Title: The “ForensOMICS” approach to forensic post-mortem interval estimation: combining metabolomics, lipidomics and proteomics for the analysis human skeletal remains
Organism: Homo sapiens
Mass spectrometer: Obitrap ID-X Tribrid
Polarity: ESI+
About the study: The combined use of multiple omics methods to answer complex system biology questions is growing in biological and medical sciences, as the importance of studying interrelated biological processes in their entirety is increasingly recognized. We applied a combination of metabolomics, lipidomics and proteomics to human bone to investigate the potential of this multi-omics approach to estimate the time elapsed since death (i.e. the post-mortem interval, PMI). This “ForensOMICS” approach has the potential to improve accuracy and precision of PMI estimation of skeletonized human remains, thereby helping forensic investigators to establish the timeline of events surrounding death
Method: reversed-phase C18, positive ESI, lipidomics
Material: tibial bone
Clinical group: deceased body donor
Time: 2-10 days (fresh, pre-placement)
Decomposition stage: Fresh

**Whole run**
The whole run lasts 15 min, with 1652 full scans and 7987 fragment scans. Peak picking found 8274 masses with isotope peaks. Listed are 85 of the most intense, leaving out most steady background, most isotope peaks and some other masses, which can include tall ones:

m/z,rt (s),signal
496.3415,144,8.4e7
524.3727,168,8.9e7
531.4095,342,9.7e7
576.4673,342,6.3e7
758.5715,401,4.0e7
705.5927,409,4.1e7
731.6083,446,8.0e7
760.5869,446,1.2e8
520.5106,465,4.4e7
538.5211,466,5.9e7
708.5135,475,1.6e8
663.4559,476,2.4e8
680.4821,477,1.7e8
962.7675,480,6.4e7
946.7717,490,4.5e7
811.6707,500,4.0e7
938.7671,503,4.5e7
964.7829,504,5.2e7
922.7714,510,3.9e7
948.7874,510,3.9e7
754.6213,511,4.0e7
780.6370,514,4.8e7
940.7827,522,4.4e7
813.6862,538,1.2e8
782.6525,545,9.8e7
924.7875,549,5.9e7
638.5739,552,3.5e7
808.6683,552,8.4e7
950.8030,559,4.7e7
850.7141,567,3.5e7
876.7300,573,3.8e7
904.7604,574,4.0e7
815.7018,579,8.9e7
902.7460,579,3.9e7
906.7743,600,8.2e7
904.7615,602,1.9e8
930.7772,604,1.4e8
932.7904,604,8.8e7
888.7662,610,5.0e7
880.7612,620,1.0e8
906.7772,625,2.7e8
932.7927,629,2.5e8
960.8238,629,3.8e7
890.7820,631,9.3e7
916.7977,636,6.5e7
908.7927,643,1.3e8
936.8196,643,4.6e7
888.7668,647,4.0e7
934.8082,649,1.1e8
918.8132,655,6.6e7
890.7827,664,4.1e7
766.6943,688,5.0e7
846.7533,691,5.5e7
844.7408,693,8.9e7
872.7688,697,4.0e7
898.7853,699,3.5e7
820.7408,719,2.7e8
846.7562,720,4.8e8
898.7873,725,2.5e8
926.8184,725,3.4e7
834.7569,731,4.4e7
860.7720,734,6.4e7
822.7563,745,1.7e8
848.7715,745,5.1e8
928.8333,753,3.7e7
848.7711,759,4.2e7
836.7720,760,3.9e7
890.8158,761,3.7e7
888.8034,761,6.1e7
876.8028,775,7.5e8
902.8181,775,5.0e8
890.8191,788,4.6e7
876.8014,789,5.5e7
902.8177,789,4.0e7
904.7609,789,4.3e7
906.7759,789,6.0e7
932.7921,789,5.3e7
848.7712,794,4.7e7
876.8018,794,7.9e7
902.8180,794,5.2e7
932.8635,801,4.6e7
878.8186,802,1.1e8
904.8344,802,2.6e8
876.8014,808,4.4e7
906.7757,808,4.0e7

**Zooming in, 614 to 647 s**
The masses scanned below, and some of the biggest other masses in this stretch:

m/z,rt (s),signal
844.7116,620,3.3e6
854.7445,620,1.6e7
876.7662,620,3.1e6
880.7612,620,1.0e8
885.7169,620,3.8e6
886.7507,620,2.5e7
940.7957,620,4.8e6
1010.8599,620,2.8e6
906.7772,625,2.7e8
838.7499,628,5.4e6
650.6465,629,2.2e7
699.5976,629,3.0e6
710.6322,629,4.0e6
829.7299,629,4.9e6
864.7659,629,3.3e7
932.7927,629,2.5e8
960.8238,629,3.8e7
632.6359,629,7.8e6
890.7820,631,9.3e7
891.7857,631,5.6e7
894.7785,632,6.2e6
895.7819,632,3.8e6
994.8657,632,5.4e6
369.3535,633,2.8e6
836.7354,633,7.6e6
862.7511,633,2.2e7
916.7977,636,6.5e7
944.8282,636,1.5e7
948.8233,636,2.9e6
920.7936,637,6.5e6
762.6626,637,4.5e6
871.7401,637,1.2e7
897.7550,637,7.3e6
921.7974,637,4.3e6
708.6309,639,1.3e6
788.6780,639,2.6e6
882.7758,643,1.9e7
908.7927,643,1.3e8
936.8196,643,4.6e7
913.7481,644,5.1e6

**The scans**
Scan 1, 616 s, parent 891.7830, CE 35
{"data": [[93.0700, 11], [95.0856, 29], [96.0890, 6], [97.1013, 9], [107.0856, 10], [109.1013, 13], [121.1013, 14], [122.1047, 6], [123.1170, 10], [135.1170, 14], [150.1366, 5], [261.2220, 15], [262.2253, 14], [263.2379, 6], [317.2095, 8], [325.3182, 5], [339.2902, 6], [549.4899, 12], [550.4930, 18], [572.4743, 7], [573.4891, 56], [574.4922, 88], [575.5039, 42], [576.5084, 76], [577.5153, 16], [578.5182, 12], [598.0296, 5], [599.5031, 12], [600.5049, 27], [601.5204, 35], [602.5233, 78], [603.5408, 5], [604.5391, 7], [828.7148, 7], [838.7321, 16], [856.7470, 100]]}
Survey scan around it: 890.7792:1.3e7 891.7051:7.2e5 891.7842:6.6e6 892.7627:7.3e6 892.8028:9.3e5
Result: Tentative composition C55H104NO7+. What was isolated is the M+1 isotope of that ion.

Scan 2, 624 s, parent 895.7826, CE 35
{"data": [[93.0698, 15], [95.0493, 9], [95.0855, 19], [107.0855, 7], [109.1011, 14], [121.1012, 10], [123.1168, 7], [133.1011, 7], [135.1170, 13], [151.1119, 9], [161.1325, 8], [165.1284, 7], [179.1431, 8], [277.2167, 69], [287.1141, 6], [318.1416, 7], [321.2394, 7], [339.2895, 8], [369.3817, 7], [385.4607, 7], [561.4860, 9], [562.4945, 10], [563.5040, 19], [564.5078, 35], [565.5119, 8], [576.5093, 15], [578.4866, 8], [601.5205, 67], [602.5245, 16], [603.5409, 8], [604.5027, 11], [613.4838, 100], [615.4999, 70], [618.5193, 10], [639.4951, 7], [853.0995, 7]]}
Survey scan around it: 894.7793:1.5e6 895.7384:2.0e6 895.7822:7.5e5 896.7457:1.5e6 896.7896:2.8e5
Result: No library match. Formula: undetermined. Fragments with one fitting formula: 161.1325 C12H17+, 151.1119 C10H15O+, 133.1011 C10H13+, 123.1168 C9H15+, 109.1011 C8H13+, 107.0855 C8H11+, 95.0855 C7H11+, 95.0493 C6H7O+, 93.0698 C7H9+. The spectrum may be mixed.

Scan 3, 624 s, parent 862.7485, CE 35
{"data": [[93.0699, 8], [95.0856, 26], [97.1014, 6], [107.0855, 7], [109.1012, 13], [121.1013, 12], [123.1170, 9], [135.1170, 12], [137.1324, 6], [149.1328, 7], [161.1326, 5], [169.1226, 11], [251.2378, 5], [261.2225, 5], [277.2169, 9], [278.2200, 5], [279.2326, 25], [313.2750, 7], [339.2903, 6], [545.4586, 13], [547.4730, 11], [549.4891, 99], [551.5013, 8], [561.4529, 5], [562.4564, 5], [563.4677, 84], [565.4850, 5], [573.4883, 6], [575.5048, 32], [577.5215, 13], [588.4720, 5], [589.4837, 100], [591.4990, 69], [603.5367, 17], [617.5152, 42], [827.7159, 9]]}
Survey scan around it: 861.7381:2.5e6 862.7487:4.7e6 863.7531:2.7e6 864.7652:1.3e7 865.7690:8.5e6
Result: Tentative composition C53H100NO7+.
Annotated peaks: 93.0699: C7H9+; 95.0856: C7H11+; 97.1014: C7H13+; 107.0855: C8H11+; 109.1012: C8H13+; 123.1170: C9H15+; 137.1324: C10H17+; 149.1328: C11H17+; 161.1326: C12H17+; 169.1226: C10H17O2+; 251.2378: C17H31O+; 261.2225: C18H29O+; 277.2169: C18H29O2+; 279.2326: C18H31O2+; 313.2750: C19H37O3+; 339.2903: C21H39O3+; 545.4586: C35H61O4+; 547.4730: C35H63O4+; 549.4891: C35H65O4+; 561.4529: C35H61O5+; 563.4677: C35H63O5+; 565.4850: C35H65O5+; 573.4883: C37H65O4+; 575.5048: C37H67O4+; 577.5215: C37H69O4+; 589.4837: C37H65O5+; 591.4990: C37H67O5+; 603.5367: C39H71O4+; 617.5152: C39H69O5+; 827.7159: C53H95O6+ (loss of H2O + NH3)

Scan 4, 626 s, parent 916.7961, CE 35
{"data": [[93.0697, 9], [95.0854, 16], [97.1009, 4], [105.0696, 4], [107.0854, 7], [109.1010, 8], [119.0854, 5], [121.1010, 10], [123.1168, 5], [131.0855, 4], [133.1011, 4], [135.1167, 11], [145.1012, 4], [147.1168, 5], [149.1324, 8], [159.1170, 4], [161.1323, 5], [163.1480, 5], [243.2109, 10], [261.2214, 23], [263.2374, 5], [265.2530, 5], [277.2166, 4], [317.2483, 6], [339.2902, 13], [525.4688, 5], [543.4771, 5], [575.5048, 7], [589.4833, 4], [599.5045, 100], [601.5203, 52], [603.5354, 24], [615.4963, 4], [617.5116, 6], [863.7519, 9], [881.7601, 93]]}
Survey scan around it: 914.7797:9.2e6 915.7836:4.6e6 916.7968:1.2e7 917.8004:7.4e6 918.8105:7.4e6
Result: C57H102O7, [M+NH4]+: TG 54:4;O or an isomer (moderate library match). Sum composition; the individual chains are not resolved.
Annotated peaks: 97.1009: C7H13+; 145.1012: C11H13+; 149.1324: C11H17+; 159.1170: C12H15+; 163.1480: C12H19+; 243.2109: C18H27+; 261.2214: C18H29O+; 265.2530: C18H33O+; 339.2902: C21H39O3+; 589.4833: C37H65O5+; 599.5045: C39H67O4+; 601.5203: C39H69O4+; 863.7519: C57H99O5+ (loss of 2 H2O + NH3); 881.7601: C57H101O6+ (loss of H2O + NH3)

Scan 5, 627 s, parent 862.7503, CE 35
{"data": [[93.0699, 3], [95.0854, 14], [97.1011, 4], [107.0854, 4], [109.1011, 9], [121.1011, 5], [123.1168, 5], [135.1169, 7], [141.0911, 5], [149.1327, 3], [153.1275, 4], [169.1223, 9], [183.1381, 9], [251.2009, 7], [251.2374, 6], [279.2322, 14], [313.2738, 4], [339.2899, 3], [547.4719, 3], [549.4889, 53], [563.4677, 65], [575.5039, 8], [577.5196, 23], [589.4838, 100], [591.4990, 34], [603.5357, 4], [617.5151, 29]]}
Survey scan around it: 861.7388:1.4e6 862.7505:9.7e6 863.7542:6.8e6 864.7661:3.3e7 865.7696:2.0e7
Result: Tentative composition C53H100NO7+.
Annotated peaks: 95.0854: C7H11+; 109.1011: C8H13+; 123.1168: C9H15+; 141.0911: C8H13O2+; 169.1223: C10H17O2+; 183.1381: C11H19O2+; 251.2009: C16H27O2+; 251.2374: C17H31O+; 279.2322: C18H31O2+; 549.4889: C35H65O4+; 563.4677: C35H63O5+; 575.5039: C37H67O4+; 577.5196: C37H69O4+; 589.4838: C37H65O5+; 591.4990: C37H67O5+; 603.5357: C39H71O4+; 617.5151: C39H69O5+

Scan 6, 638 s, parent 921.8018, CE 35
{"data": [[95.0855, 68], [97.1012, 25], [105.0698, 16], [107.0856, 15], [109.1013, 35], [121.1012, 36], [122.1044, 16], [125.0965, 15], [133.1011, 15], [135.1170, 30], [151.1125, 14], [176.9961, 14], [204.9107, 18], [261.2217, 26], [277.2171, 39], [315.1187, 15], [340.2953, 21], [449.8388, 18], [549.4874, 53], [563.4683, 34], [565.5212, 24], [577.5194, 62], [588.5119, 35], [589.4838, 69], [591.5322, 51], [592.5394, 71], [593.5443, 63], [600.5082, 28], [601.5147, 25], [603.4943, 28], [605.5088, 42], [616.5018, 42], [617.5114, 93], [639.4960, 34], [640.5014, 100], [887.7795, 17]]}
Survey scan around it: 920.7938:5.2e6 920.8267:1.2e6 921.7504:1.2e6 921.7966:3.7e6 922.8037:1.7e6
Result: Tentative composition C56H106NO8+. What was isolated is the M+1 isotope of that ion.

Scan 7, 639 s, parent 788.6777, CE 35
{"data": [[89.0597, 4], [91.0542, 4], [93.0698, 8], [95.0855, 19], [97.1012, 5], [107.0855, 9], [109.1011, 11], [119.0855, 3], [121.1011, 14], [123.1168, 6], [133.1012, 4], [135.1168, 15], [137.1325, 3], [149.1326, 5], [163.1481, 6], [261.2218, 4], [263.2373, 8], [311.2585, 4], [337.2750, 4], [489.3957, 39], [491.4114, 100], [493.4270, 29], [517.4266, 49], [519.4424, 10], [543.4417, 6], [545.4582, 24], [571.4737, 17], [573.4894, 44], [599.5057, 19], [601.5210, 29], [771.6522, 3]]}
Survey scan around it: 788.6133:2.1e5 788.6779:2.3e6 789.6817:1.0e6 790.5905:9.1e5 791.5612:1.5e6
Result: Level 3: TG 46:4 | C49H86O6 | [M+NH4]+.
Annotated peaks: 91.0542: C7H7+; 93.0698: C7H9+; 95.0855: C7H11+; 97.1012: C7H13+; 107.0855: C8H11+; 109.1011: C8H13+; 123.1168: C9H15+; 149.1326: C11H17+; 163.1481: C12H19+; 261.2218: C18H29O+; 263.2373: C18H31O+; 311.2585: C19H35O3+; 337.2750: C21H37O3+; 489.3957: C31H53O4+; 491.4114: C31H55O4+; 493.4270: C31H57O4+; 517.4266: C33H57O4+; 519.4424: C33H59O4+; 543.4417: C35H59O4+; 545.4582: C35H61O4+; 571.4737: C37H63O4+; 573.4894: C37H65O4+; 599.5057: C39H67O4+; 601.5210: C39H69O4+

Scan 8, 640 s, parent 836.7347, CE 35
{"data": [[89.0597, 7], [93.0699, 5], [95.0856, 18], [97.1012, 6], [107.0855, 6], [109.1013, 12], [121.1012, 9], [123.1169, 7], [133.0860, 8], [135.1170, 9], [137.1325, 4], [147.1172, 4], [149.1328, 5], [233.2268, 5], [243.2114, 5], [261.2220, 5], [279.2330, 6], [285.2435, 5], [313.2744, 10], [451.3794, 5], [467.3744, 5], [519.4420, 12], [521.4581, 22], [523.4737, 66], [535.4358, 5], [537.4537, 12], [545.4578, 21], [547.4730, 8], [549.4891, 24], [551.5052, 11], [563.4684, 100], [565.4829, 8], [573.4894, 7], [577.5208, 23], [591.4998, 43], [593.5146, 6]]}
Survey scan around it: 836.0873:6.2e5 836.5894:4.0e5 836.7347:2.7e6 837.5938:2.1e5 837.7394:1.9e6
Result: Tentative composition C51H98NO7+.
Annotated peaks: 93.0699: C7H9+; 95.0856: C7H11+; 97.1012: C7H13+; 107.0855: C8H11+; 109.1013: C8H13+; 123.1169: C9H15+; 137.1325: C10H17+; 147.1172: C11H15+; 149.1328: C11H17+; 233.2268: C17H29+; 243.2114: C18H27+; 261.2220: C18H29O+; 279.2330: C18H31O2+; 285.2435: C17H33O3+; 313.2744: C19H37O3+; 451.3794: C28H51O4+; 467.3744: C28H51O5+; 519.4420: C33H59O4+; 521.4581: C33H61O4+; 523.4737: C33H63O4+; 535.4358: C33H59O5+; 537.4537: C33H61O5+; 547.4730: C35H63O4+; 549.4891: C35H65O4+; 551.5052: C35H67O4+; 563.4684: C35H63O5+; 565.4829: C35H65O5+; 577.5208: C37H69O4+; 591.4998: C37H67O5+; 593.5146: C37H69O5+

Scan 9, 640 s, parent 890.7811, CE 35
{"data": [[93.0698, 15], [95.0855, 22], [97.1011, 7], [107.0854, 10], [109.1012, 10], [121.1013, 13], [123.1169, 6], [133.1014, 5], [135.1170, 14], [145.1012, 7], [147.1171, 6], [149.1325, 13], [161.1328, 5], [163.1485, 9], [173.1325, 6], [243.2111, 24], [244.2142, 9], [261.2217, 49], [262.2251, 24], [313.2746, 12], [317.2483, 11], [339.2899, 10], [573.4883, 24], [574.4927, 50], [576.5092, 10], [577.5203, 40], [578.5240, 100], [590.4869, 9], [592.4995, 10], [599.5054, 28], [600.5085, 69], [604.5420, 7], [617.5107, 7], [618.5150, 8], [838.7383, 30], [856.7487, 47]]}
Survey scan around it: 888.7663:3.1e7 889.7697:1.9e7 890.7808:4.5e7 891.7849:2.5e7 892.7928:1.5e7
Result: Ion formula C55H104NO7+; adduct and structure open. (p = 0.93). Likely class: Glycerolipids.
Annotated peaks: 93.0698: C7H9+; 95.0855: C7H11+; 97.1011: C7H13+; 107.0854: C8H11+; 109.1012: C8H13+; 123.1169: C9H15+; 133.1014: C10H13+; 145.1012: C11H13+; 147.1171: C11H15+; 149.1325: C11H17+; 161.1328: C12H17+; 163.1485: C12H19+; 173.1325: C13H17+; 243.2111: C18H27+; 261.2217: C18H29O+; 313.2746: C19H37O3+; 317.2483: C21H33O2+; 339.2899: C21H39O3+; 573.4883: C37H65O4+; 576.5092: C37H68O4+•; 577.5203: C37H69O4+; 838.7383: C55H98O5+•; 856.7487: C55H100O6+•

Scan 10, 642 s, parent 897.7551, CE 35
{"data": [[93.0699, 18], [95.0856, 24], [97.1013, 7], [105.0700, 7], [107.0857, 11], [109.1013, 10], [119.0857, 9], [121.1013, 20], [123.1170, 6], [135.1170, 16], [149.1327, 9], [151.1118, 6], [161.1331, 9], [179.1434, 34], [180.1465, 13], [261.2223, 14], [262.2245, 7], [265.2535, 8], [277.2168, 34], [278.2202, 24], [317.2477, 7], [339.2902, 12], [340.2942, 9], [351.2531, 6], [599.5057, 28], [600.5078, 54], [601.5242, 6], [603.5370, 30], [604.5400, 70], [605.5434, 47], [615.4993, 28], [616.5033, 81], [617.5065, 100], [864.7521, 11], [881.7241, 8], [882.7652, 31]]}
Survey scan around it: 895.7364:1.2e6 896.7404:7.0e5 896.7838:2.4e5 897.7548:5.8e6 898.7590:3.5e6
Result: Ion formula C57H101O7+; adduct and structure open. This ion alone may not settle the call.

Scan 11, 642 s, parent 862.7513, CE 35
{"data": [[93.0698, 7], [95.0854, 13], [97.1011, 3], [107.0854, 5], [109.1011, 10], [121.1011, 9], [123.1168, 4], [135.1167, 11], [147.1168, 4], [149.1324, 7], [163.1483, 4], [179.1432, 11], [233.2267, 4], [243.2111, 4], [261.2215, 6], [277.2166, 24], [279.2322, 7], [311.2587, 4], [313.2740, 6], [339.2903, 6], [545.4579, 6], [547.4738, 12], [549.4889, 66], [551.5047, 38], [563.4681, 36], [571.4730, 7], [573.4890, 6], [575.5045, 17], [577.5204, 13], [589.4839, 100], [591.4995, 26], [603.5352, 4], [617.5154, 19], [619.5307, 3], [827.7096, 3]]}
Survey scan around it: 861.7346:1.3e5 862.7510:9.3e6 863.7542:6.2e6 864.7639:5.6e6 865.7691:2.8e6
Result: Tentative composition C53H100NO7+.
Annotated peaks: 93.0698: C7H9+; 95.0854: C7H11+; 107.0854: C8H11+; 109.1011: C8H13+; 123.1168: C9H15+; 149.1324: C11H17+; 179.1432: C12H19O+; 243.2111: C18H27+; 261.2215: C18H29O+; 277.2166: C18H29O2+; 279.2322: C18H31O2+; 313.2740: C19H37O3+; 339.2903: C21H39O3+; 545.4579: C35H61O4+; 547.4738: C35H63O4+; 549.4889: C35H65O4+; 551.5047: C35H67O4+; 563.4681: C35H63O5+; 573.4890: C37H65O4+; 575.5045: C37H67O4+; 577.5204: C37H69O4+; 589.4839: C37H65O5+; 591.4995: C37H67O5+; 603.5352: C39H71O4+; 617.5154: C39H69O5+

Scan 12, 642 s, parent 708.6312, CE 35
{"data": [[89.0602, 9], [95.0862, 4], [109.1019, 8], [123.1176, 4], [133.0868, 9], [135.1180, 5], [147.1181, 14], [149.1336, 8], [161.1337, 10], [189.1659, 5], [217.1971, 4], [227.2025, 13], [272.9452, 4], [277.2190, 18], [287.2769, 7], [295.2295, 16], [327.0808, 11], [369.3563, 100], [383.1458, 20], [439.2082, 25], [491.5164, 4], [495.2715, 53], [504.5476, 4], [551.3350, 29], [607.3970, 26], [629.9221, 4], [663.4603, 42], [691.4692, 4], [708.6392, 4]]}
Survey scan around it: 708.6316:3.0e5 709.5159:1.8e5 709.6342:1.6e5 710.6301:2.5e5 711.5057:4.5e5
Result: Likely formula C47H78O3 ([M+NH4]+, ion C47H82NO3+). Some main peaks are unassigned, so the spectrum may be mixed.

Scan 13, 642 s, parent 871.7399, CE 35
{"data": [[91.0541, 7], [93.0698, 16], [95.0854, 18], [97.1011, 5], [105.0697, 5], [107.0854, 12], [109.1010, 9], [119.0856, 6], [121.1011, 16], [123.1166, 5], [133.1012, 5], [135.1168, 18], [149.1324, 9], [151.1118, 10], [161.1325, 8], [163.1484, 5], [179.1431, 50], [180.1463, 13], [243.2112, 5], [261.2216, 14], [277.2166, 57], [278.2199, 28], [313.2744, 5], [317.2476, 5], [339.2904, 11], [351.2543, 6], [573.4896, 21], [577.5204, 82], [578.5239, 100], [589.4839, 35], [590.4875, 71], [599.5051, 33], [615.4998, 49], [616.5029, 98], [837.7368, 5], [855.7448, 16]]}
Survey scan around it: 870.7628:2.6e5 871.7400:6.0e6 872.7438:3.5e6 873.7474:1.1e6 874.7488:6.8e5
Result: Tentative composition C55H99O7+. (p = 0.89). Likely class: Glycerolipids.
Annotated peaks: 91.0541: C7H7+; 93.0698: C7H9+; 95.0854: C7H11+; 97.1011: C7H13+; 105.0697: C8H9+; 107.0854: C8H11+; 109.1010: C8H13+; 119.0856: C9H11+; 123.1166: C9H15+; 133.1012: C10H13+; 149.1324: C11H17+; 151.1118: C10H15O+; 161.1325: C12H17+; 163.1484: C12H19+; 179.1431: C12H19O+; 243.2112: C18H27+; 261.2216: C18H29O+; 277.2166: C18H29O2+; 313.2744: C19H37O3+; 317.2476: C21H33O2+; 339.2904: C21H39O3+; 351.2543: C21H35O4+; 573.4896: C37H65O4+; 577.5204: C37H69O4+; 589.4839: C37H65O5+; 599.5051: C39H67O4+; 615.4998: C39H67O5+

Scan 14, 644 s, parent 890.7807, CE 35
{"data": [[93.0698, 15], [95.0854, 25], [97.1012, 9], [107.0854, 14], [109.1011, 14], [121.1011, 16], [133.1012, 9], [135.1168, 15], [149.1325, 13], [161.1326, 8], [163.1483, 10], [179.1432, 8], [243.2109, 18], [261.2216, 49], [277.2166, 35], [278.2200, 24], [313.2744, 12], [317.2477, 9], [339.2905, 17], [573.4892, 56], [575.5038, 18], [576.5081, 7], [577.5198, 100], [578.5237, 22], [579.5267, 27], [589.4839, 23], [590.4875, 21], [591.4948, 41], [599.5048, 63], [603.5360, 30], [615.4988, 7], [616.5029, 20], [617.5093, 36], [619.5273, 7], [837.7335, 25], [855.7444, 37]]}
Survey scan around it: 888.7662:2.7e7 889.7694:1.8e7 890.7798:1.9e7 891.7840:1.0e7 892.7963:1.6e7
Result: Likely formula C55H100O7 ([M+NH4]+, ion C55H104NO7+). (p = 0.93). Likely class: Glycerolipids.
Annotated peaks: 93.0698: C7H9+; 95.0854: C7H11+; 97.1012: C7H13+; 107.0854: C8H11+; 109.1011: C8H13+; 133.1012: C10H13+; 149.1325: C11H17+; 161.1326: C12H17+; 163.1483: C12H19+; 179.1432: C12H19O+; 243.2109: C18H27+; 261.2216: C18H29O+; 277.2166: C18H29O2+; 313.2744: C19H37O3+; 317.2477: C21H33O2+; 339.2905: C21H39O3+; 573.4892: C37H65O4+; 575.5038: C37H67O4+; 577.5198: C37H69O4+; 589.4839: C37H65O5+; 603.5360: C39H71O4+; 619.5273: C39H71O5+; 837.7335: C55H97O5+ (loss of 2 H2O + NH3); 855.7444: C55H99O6+ (loss of H2O + NH3)

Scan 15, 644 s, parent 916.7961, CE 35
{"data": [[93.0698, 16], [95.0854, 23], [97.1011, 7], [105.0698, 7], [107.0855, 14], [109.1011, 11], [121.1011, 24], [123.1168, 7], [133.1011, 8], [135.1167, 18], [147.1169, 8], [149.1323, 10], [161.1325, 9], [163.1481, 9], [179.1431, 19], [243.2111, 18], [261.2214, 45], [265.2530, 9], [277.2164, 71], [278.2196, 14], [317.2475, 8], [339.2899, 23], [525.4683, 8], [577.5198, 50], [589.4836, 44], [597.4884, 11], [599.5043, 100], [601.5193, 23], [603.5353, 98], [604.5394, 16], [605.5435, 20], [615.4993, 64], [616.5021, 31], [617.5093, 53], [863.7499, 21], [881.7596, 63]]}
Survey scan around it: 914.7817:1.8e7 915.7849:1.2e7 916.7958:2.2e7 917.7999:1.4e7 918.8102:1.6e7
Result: Tentative composition C57H106NO7+.
Annotated peaks: 93.0698: C7H9+; 95.0854: C7H11+; 97.1011: C7H13+; 105.0698: C8H9+; 107.0855: C8H11+; 109.1011: C8H13+; 123.1168: C9H15+; 133.1011: C10H13+; 147.1169: C11H15+; 149.1323: C11H17+; 161.1325: C12H17+; 163.1481: C12H19+; 179.1431: C12H19O+; 243.2111: C18H27+; 261.2214: C18H29O+; 265.2530: C18H33O+; 277.2164: C18H29O2+; 317.2475: C21H33O2+; 339.2899: C21H39O3+; 525.4683: C36H61O2+; 577.5198: C37H69O4+; 589.4836: C37H65O5+; 599.5043: C39H67O4+; 601.5193: C39H69O4+; 603.5353: C39H71O4+; 615.4993: C39H67O5+; 863.7499: C57H99O5+ (loss of 2 H2O + NH3); 881.7596: C57H101O6+ (loss of H2O + NH3)

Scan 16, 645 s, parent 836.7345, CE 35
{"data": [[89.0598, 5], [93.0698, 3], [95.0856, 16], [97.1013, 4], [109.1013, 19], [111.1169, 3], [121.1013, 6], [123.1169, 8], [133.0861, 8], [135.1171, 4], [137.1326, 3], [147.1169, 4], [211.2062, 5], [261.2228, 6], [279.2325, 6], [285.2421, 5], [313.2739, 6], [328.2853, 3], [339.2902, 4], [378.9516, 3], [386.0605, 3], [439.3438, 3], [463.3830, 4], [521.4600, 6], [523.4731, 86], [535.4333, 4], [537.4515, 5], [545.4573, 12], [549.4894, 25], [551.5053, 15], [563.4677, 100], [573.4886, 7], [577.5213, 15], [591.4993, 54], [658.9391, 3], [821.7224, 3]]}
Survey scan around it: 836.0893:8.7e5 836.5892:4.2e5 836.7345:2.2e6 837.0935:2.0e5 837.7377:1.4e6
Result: Tentative composition C51H98NO7+.
Annotated peaks: 95.0856: C7H11+; 97.1013: C7H13+; 109.1013: C8H13+; 123.1169: C9H15+; 211.2062: C14H27O+; 279.2325: C18H31O2+; 285.2421: C17H33O3+; 313.2739: C19H37O3+; 523.4731: C33H63O4+; 537.4515: C33H61O5+; 549.4894: C35H65O4+; 551.5053: C35H67O4+; 563.4677: C35H63O5+; 577.5213: C37H69O4+; 591.4993: C37H67O5+

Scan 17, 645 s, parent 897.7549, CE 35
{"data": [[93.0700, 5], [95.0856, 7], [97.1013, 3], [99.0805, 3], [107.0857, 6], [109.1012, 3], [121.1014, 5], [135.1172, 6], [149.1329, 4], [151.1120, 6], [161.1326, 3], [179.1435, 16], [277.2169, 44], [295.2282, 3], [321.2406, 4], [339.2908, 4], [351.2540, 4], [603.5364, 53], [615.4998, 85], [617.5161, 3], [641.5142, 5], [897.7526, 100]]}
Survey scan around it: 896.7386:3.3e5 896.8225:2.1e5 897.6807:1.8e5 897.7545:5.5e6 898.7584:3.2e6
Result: Tentative composition C57H101O7+.
Annotated peaks: 93.0700: C7H9+; 95.0856: C7H11+; 107.0857: C8H11+; 149.1329: C11H17+; 151.1120: C10H15O+; 179.1435: C12H19O+; 277.2169: C18H29O2+; 339.2908: C21H39O3+; 351.2540: C21H35O4+; 603.5364: C39H71O4+; 615.4998: C39H67O5+; 641.5142: C41H69O5+; 897.7526: precursor

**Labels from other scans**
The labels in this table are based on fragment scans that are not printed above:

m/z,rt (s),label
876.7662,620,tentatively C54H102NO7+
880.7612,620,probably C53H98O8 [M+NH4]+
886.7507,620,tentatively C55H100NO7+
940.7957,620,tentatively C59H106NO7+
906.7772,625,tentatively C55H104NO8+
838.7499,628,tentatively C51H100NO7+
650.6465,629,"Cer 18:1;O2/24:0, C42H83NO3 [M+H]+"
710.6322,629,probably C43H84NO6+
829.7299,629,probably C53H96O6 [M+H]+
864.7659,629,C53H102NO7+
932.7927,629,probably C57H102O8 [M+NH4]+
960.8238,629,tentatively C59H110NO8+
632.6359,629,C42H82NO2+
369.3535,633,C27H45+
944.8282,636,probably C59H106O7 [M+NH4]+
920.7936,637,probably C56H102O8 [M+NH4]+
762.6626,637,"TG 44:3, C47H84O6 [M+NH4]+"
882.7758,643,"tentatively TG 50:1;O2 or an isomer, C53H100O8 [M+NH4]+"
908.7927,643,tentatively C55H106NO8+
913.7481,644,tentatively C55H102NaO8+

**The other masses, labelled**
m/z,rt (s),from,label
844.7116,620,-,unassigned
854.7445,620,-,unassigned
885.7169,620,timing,probably [M+Na]+ of the molecule that gives 880.7612 (C53H98O8)
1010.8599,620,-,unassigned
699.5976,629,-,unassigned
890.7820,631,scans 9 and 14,probably C55H100O7 [M+NH4]+
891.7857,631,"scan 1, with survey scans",probably an isotope peak of 890.7820
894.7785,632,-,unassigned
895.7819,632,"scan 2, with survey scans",probably an isotope peak of 894.7785
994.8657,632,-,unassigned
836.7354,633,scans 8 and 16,tentatively C51H98NO7+
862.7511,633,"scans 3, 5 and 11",tentatively C53H100NO7+
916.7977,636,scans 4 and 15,"tentatively TG 54:4;O or an isomer, C57H102O7 [M+NH4]+"
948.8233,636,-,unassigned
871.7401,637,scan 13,tentatively C55H99O7+
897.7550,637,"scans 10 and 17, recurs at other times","probably C57H101O7+ (perhaps background, or a peak's tail)"
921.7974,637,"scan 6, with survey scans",probably an isotope peak of 920.7936
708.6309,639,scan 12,probably C47H78O3 [M+NH4]+ (the spectrum may be mixed)
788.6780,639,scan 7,"TG 46:4, C49H86O6 [M+NH4]+"
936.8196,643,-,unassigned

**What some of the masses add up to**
- At 620 s, 2 masses probably come from one molecule, C53H98O8: 880.7612 [M+NH4]+ and 885.7169 [M+Na]+.